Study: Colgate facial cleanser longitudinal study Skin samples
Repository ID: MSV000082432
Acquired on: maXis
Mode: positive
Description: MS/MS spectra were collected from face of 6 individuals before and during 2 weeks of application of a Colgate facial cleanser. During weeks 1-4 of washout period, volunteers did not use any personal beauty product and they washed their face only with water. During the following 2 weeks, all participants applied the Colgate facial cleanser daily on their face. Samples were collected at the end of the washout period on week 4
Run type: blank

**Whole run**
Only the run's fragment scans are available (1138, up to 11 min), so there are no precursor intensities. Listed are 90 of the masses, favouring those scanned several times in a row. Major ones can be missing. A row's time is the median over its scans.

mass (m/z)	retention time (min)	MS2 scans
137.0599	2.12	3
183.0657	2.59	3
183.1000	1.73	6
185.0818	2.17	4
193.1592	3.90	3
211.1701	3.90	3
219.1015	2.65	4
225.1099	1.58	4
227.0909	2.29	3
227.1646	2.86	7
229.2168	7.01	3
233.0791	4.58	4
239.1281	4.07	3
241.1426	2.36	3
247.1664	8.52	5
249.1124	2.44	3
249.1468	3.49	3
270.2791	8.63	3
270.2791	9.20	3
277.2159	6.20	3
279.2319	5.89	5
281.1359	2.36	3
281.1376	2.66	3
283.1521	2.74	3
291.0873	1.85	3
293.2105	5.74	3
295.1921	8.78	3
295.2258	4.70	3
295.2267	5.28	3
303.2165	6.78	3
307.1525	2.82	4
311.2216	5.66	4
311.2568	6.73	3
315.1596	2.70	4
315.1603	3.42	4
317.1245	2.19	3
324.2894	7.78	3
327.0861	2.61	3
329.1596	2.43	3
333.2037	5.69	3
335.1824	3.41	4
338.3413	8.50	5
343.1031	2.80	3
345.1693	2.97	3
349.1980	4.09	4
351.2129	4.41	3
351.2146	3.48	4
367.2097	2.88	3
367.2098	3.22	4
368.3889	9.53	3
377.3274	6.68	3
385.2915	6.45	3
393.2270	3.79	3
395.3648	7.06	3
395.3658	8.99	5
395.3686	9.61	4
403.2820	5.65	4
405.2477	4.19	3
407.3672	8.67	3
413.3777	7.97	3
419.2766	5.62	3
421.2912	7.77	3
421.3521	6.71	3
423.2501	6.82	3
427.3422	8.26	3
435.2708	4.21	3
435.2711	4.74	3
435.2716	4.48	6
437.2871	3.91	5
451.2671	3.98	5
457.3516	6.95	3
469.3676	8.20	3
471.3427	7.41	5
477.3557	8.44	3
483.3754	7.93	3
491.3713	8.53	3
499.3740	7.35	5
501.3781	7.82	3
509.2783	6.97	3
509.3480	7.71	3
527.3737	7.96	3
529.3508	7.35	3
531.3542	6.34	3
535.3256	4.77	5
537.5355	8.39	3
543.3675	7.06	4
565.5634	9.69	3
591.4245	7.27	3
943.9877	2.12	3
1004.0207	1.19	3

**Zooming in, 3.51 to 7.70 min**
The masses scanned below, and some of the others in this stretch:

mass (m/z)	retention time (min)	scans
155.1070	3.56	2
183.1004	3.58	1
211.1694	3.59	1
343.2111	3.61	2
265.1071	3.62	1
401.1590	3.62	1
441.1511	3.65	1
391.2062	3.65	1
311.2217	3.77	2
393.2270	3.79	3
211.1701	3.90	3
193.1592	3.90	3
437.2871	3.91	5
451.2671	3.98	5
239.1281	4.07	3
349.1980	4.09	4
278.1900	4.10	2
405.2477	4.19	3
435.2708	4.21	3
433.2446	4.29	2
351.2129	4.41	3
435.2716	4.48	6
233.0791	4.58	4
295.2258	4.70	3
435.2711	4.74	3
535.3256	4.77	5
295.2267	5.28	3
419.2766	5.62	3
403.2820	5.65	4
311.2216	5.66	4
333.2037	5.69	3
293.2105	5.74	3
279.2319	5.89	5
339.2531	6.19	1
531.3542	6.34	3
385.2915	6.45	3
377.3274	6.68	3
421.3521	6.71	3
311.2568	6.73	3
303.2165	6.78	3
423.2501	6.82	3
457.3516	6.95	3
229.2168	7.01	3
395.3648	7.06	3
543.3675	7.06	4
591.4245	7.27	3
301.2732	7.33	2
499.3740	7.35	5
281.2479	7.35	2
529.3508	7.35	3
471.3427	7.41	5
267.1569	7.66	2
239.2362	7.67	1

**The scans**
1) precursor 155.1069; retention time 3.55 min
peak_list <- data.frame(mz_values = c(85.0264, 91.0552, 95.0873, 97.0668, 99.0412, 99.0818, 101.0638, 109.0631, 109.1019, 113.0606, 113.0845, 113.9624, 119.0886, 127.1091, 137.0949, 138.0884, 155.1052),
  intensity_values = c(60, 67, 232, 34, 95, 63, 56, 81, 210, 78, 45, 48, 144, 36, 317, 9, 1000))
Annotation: Composition C9H15O2+; not identified further. A better scan would help confirm this.

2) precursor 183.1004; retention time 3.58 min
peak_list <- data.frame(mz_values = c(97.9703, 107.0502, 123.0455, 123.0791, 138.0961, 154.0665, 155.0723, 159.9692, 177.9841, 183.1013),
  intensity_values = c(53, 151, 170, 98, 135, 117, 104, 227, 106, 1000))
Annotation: Ion formula probably C10H15O3+.

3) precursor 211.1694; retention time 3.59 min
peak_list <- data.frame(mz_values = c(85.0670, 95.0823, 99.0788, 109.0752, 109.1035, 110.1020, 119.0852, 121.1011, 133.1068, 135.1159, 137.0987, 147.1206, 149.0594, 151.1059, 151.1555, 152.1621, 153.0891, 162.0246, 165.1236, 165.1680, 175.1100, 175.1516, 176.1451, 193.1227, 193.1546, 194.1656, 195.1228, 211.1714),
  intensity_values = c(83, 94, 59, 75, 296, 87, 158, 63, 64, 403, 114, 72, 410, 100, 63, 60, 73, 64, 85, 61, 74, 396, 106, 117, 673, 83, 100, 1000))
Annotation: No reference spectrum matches. No formula scored well. By mass alone: 121.1011 C9H13+.

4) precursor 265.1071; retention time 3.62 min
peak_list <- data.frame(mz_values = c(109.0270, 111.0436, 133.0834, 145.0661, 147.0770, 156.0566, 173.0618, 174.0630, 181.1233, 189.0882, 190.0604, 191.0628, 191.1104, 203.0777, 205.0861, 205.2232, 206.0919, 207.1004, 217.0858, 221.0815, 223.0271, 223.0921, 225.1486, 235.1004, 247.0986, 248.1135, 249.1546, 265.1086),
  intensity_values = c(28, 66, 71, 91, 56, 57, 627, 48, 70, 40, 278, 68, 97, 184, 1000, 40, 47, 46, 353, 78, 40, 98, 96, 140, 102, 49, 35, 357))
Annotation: Composition C14H17O5+; not identified further. A better scan would help confirm this.
Annotated peaks:
265.1086: C14H17O5+ (precursor)
221.0815: C12H13O4+ (C2H4O lost)
217.0858: C13H13O3+ (CH4O2 lost)
207.1004: C12H15O3+ (C2H2O2 lost)
205.0861: C12H13O3+ (C2H4O2 lost)
181.1233: C11H17O2+ (C3O3 lost)
111.0436: C6H7O2+

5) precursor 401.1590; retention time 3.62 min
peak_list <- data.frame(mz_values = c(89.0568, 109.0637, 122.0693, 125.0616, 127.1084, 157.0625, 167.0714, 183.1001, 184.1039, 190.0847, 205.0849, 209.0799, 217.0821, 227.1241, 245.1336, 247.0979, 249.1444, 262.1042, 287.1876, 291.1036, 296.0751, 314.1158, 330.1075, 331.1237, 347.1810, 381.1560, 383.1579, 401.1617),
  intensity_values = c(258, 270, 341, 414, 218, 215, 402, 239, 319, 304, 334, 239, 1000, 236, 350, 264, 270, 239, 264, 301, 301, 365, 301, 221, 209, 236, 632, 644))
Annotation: Ion formula probably C22H25O7+. Some main peaks are unassigned, so the spectrum may be mixed.

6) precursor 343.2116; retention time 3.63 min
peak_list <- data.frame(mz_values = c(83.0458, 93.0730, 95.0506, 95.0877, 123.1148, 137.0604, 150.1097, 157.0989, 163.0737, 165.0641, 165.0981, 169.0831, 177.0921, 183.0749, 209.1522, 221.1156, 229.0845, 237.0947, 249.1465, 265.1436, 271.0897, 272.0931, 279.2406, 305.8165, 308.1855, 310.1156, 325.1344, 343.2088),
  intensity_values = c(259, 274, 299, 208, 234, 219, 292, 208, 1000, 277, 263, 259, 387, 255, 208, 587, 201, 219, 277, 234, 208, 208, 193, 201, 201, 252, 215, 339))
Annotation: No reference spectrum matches. No formula scored well.

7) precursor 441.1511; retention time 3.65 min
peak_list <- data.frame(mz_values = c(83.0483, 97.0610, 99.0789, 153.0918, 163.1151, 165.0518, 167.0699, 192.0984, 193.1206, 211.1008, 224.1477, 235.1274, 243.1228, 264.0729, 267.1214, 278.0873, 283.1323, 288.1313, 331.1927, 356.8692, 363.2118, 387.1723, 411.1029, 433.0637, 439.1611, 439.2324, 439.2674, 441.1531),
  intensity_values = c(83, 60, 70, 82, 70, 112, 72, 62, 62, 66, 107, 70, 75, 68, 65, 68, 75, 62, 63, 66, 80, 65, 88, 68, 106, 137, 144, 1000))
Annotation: Ion formula probably C22H26NaO8+. A better scan would help confirm this.

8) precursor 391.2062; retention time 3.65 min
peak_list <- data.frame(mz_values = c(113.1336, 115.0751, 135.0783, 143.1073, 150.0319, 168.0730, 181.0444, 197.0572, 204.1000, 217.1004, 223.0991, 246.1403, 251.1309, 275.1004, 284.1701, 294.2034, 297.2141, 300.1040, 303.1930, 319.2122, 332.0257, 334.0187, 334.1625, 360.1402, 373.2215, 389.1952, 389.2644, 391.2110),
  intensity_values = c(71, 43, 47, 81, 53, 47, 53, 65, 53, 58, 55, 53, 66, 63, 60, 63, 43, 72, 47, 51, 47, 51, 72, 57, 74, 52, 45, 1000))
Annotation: Ion formula probably C20H32NaO6+. A better scan would help confirm this.

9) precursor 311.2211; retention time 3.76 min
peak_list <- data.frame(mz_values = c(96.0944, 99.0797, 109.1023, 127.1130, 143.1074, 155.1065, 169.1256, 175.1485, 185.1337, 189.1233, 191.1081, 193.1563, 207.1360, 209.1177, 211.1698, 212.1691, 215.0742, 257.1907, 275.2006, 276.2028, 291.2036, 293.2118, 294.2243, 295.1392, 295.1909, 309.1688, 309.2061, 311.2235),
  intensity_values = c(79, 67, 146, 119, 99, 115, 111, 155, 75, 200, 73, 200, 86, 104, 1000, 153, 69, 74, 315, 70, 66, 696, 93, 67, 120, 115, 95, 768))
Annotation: Composition C18H31O4+; not identified further.
Annotated peaks:
311.2235: C18H31O4+ (precursor)
295.1909: C17H27O4+ (CH4 lost)
293.2118: C18H29O3+ (H2O lost)
275.2006: C18H27O2+ (2 H2O lost)
257.1907: C18H25O+ (3 H2O lost)
211.1698: C13H23O2+
209.1177: C12H17O3+
207.1360: C13H19O2+
175.1485: C13H19+
155.1065: C9H15O2+
143.1074: C8H15O2+
109.1023: C8H13+
99.0797: C6H11O+

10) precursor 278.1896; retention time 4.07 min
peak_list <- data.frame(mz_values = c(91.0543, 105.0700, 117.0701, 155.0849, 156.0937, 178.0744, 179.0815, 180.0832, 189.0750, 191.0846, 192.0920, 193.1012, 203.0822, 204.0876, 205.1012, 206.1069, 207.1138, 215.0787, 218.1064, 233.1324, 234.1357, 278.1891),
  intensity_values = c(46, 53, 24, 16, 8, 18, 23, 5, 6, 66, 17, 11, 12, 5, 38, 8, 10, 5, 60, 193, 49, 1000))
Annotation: Composition C20H24N+; not identified further. Class: Dibenzocycloheptenes.
Annotated peaks:
278.1891: C20H24N+ (precursor)
233.1324: C18H17+ (C2H7N lost)
205.1012: C16H13+ (C4H11N lost)
193.1012: C15H13+ (C5H11N lost)
191.0846: C15H11+ (C5H13N lost)
155.0849: C12H11+
117.0701: C9H9+
105.0700: C8H9+
91.0543: C7H7+

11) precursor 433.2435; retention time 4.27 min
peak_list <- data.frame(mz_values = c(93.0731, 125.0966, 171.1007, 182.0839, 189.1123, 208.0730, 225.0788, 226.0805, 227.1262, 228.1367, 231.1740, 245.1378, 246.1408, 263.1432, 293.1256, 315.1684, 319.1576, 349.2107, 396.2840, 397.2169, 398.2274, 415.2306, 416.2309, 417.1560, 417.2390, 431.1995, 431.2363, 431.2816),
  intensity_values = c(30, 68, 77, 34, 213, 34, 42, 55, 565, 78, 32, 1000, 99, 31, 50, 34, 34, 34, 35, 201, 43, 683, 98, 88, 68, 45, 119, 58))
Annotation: Ion formula probably C21H37O9+.
Annotated peaks:
415.2306: C21H35O8+ (H2O lost)
245.1378: C12H21O5+
227.1262: C12H19O4+
189.1123: C9H17O4+
171.1007: C9H15O3+
125.0966: C8H13O+

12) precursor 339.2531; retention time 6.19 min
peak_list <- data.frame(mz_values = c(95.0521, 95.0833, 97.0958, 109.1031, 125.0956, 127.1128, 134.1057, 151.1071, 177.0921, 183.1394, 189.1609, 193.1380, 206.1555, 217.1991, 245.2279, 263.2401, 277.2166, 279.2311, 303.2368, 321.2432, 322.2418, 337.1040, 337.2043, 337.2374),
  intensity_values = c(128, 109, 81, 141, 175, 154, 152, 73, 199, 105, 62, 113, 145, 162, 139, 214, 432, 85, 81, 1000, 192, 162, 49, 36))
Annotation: Composition C20H35O4+; not identified further.
Annotated peaks:
321.2432: C20H33O3+ (H2O lost)
279.2311: C18H31O2+ (C2H4O2 lost)
277.2166: C18H29O2+ (C2H6O2 lost)
245.2279: C18H29+ (C2H6O4 lost)
177.0921: C11H13O2+
127.1128: C8H15O+
125.0956: C8H13O+

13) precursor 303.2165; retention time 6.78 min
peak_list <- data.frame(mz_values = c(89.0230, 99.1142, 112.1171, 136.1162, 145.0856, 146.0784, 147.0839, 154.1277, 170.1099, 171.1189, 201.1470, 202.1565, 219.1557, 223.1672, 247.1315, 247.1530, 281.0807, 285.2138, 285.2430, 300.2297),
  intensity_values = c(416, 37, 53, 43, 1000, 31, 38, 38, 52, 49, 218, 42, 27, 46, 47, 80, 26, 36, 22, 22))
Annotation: Ion C16H31O5+, likely [M+H]+ of C16H30O5; structure open. Class: Fatty Acyls.
Annotated peaks:
247.1530: C12H23O5+ (C4H8 lost)
223.1672: C14H23O2+
201.1470: C11H21O3+
145.0856: C7H13O3+
89.0230: C3H5O3+
Ranked candidates for C16H30O5 [M+H]+:
50% dibutyl 2-butoxybutanedioate, CCCCOC(=O)CC(OCCCC)C(=O)OCCCC
15% bis(2-methylpropyl) 2-(2-methylpropoxy)butanedioate, CC(C)COC(=O)CC(OCC(C)C)C(=O)OCC(C)C
35% something else

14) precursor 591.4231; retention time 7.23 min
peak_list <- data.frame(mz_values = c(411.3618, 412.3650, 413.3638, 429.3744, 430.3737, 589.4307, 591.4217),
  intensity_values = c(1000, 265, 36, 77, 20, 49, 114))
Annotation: Ion C35H59O7+, likely [M+H]+ of C35H58O7; structure open.
Annotated peaks:
591.4217: C35H59O7+ (precursor)
429.3744: C29H49O2+
411.3618: C29H47O+
Ranked candidates for C35H58O7 [M+H]+:
47% CCC(CCC(C)C1CCC2C3C(=O)C=C4CC(OC5OC(CO)C(O)C(O)C5O)CCC4(C)C3CCC12C)C(C)C
53% something else

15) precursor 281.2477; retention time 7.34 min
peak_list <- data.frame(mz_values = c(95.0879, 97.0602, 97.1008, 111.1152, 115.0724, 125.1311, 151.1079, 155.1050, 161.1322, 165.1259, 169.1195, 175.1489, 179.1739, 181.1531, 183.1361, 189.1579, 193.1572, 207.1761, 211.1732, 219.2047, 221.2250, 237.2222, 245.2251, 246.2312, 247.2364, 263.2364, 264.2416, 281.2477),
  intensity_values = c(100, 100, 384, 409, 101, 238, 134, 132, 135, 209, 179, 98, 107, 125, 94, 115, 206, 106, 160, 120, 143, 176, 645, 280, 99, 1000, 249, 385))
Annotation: Composition C18H33O2+; not identified further.
Annotated peaks:
281.2477: C18H33O2+ (precursor)
263.2364: C18H31O+ (H2O lost)
245.2251: C18H29+ (2 H2O lost)
237.2222: C16H29O+ (C2H4O lost)
221.2250: C16H29+ (C2H4O2 lost)
193.1572: C13H21O+ (C5H12O lost)
183.1361: C11H19O2+ (C7H14 lost)
165.1259: C11H17O+
125.1311: C9H17+
97.1008: C7H13+

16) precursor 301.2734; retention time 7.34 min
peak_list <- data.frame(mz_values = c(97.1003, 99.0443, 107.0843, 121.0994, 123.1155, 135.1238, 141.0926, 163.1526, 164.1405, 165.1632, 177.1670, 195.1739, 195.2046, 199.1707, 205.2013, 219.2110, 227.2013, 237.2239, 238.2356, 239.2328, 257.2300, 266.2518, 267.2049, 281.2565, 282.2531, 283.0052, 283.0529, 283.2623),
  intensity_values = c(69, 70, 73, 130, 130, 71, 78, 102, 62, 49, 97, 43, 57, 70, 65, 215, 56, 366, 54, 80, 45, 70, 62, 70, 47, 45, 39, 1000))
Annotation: Composition C18H37O3+; not identified further.
Annotated peaks:
283.2623: C18H35O2+ (H2O lost)
227.2013: C14H27O2+ (C4H10O lost)
219.2110: C16H27+
165.1632: C12H21+
123.1155: C9H15+
107.0843: C8H11+
99.0443: C5H7O2+
97.1003: C7H13+
Ranked candidates for C18H36O3 [M+H]+:
23% 2-hydroxyoctadecanoate, CCCCCCCCCCCCCCCCC(O)C(=O)O
7% 8-hydroxyoctadecanoic acid, CCCCCCCCCCC(O)CCCCCCC(=O)O
7% 7-hydroxyoctadecanoic acid, CCCCCCCCCCCC(O)CCCCCC(=O)O
7% 10(S)-Hydroxyoctadecanoic acid, CCCCCCCCC(O)CCCCCCCCC(=O)O
5% ethyl 11-hydroxyhexadecanoate, CCCCCC(O)CCCCCCCCCC(=O)OCC
51% something else

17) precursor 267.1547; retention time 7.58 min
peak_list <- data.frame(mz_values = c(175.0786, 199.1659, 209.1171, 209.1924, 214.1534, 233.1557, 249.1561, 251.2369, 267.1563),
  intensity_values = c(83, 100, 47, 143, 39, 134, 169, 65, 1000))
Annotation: Ion formula probably C13H24NaO4+. A better scan would help confirm this.

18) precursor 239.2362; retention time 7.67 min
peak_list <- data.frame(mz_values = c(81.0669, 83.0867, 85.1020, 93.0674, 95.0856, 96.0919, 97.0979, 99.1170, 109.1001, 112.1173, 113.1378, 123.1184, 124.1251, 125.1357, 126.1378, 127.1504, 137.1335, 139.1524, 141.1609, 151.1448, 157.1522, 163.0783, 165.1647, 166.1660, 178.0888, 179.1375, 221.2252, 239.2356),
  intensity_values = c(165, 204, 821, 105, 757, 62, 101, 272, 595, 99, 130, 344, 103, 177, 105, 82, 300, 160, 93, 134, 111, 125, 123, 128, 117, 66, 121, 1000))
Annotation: Composition C16H31O+; not identified further. Class: Fatty Acyls.
Annotated peaks:
239.2356: C16H31O+ (precursor)
221.2252: C16H29+ (H2O lost)
165.1647: C12H21+ (C4H10O lost)
137.1335: C10H17+
109.1001: C8H13+
99.1170: C7H15+
95.0856: C7H11+
85.1020: C6H13+
83.0867: C6H11+

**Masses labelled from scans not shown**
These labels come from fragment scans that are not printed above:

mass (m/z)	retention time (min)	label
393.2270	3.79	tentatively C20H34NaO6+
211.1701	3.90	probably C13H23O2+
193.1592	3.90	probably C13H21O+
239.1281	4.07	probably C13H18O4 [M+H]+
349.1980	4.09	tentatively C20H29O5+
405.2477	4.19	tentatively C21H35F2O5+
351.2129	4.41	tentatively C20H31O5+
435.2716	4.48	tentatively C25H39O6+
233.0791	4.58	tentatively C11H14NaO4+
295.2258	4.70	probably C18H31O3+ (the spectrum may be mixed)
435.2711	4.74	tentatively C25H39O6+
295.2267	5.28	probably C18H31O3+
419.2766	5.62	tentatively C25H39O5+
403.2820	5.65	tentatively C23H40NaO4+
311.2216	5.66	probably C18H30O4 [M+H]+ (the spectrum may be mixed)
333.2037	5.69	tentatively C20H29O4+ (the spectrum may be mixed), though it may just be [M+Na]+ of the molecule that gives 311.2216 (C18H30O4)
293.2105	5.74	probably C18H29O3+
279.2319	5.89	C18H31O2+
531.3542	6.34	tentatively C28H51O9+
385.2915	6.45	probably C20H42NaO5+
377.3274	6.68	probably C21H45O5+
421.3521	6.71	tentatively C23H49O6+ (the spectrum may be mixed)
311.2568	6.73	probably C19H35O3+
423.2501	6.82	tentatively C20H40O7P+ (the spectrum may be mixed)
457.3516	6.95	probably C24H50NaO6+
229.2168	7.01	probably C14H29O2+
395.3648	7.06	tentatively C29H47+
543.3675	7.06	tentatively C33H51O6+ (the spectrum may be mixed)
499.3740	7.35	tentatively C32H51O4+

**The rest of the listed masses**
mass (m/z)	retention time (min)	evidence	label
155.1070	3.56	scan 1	probably C9H15O2+
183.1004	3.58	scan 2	tentatively C10H15O3+
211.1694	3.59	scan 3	unknown
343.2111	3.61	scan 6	unknown
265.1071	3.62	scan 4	probably C14H17O5+
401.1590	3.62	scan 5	tentatively C22H25O7+ (the spectrum may be mixed)
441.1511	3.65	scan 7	tentatively C22H26NaO8+
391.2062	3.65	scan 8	tentatively C20H32NaO6+
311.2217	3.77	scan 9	C18H31O4+
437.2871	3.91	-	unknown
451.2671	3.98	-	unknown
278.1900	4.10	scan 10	C20H24N+
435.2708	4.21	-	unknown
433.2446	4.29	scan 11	tentatively C21H37O9+
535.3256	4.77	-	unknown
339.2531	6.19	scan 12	C20H35O4+
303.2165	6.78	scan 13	probably C16H30O5 [M+H]+
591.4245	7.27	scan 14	probably C35H58O7 [M+H]+
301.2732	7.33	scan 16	C18H37O3+
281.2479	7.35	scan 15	C18H33O2+
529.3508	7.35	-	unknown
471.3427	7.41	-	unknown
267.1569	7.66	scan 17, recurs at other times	tentatively C13H24NaO4+ (perhaps background, or a peak's tail)
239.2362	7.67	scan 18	C16H31O+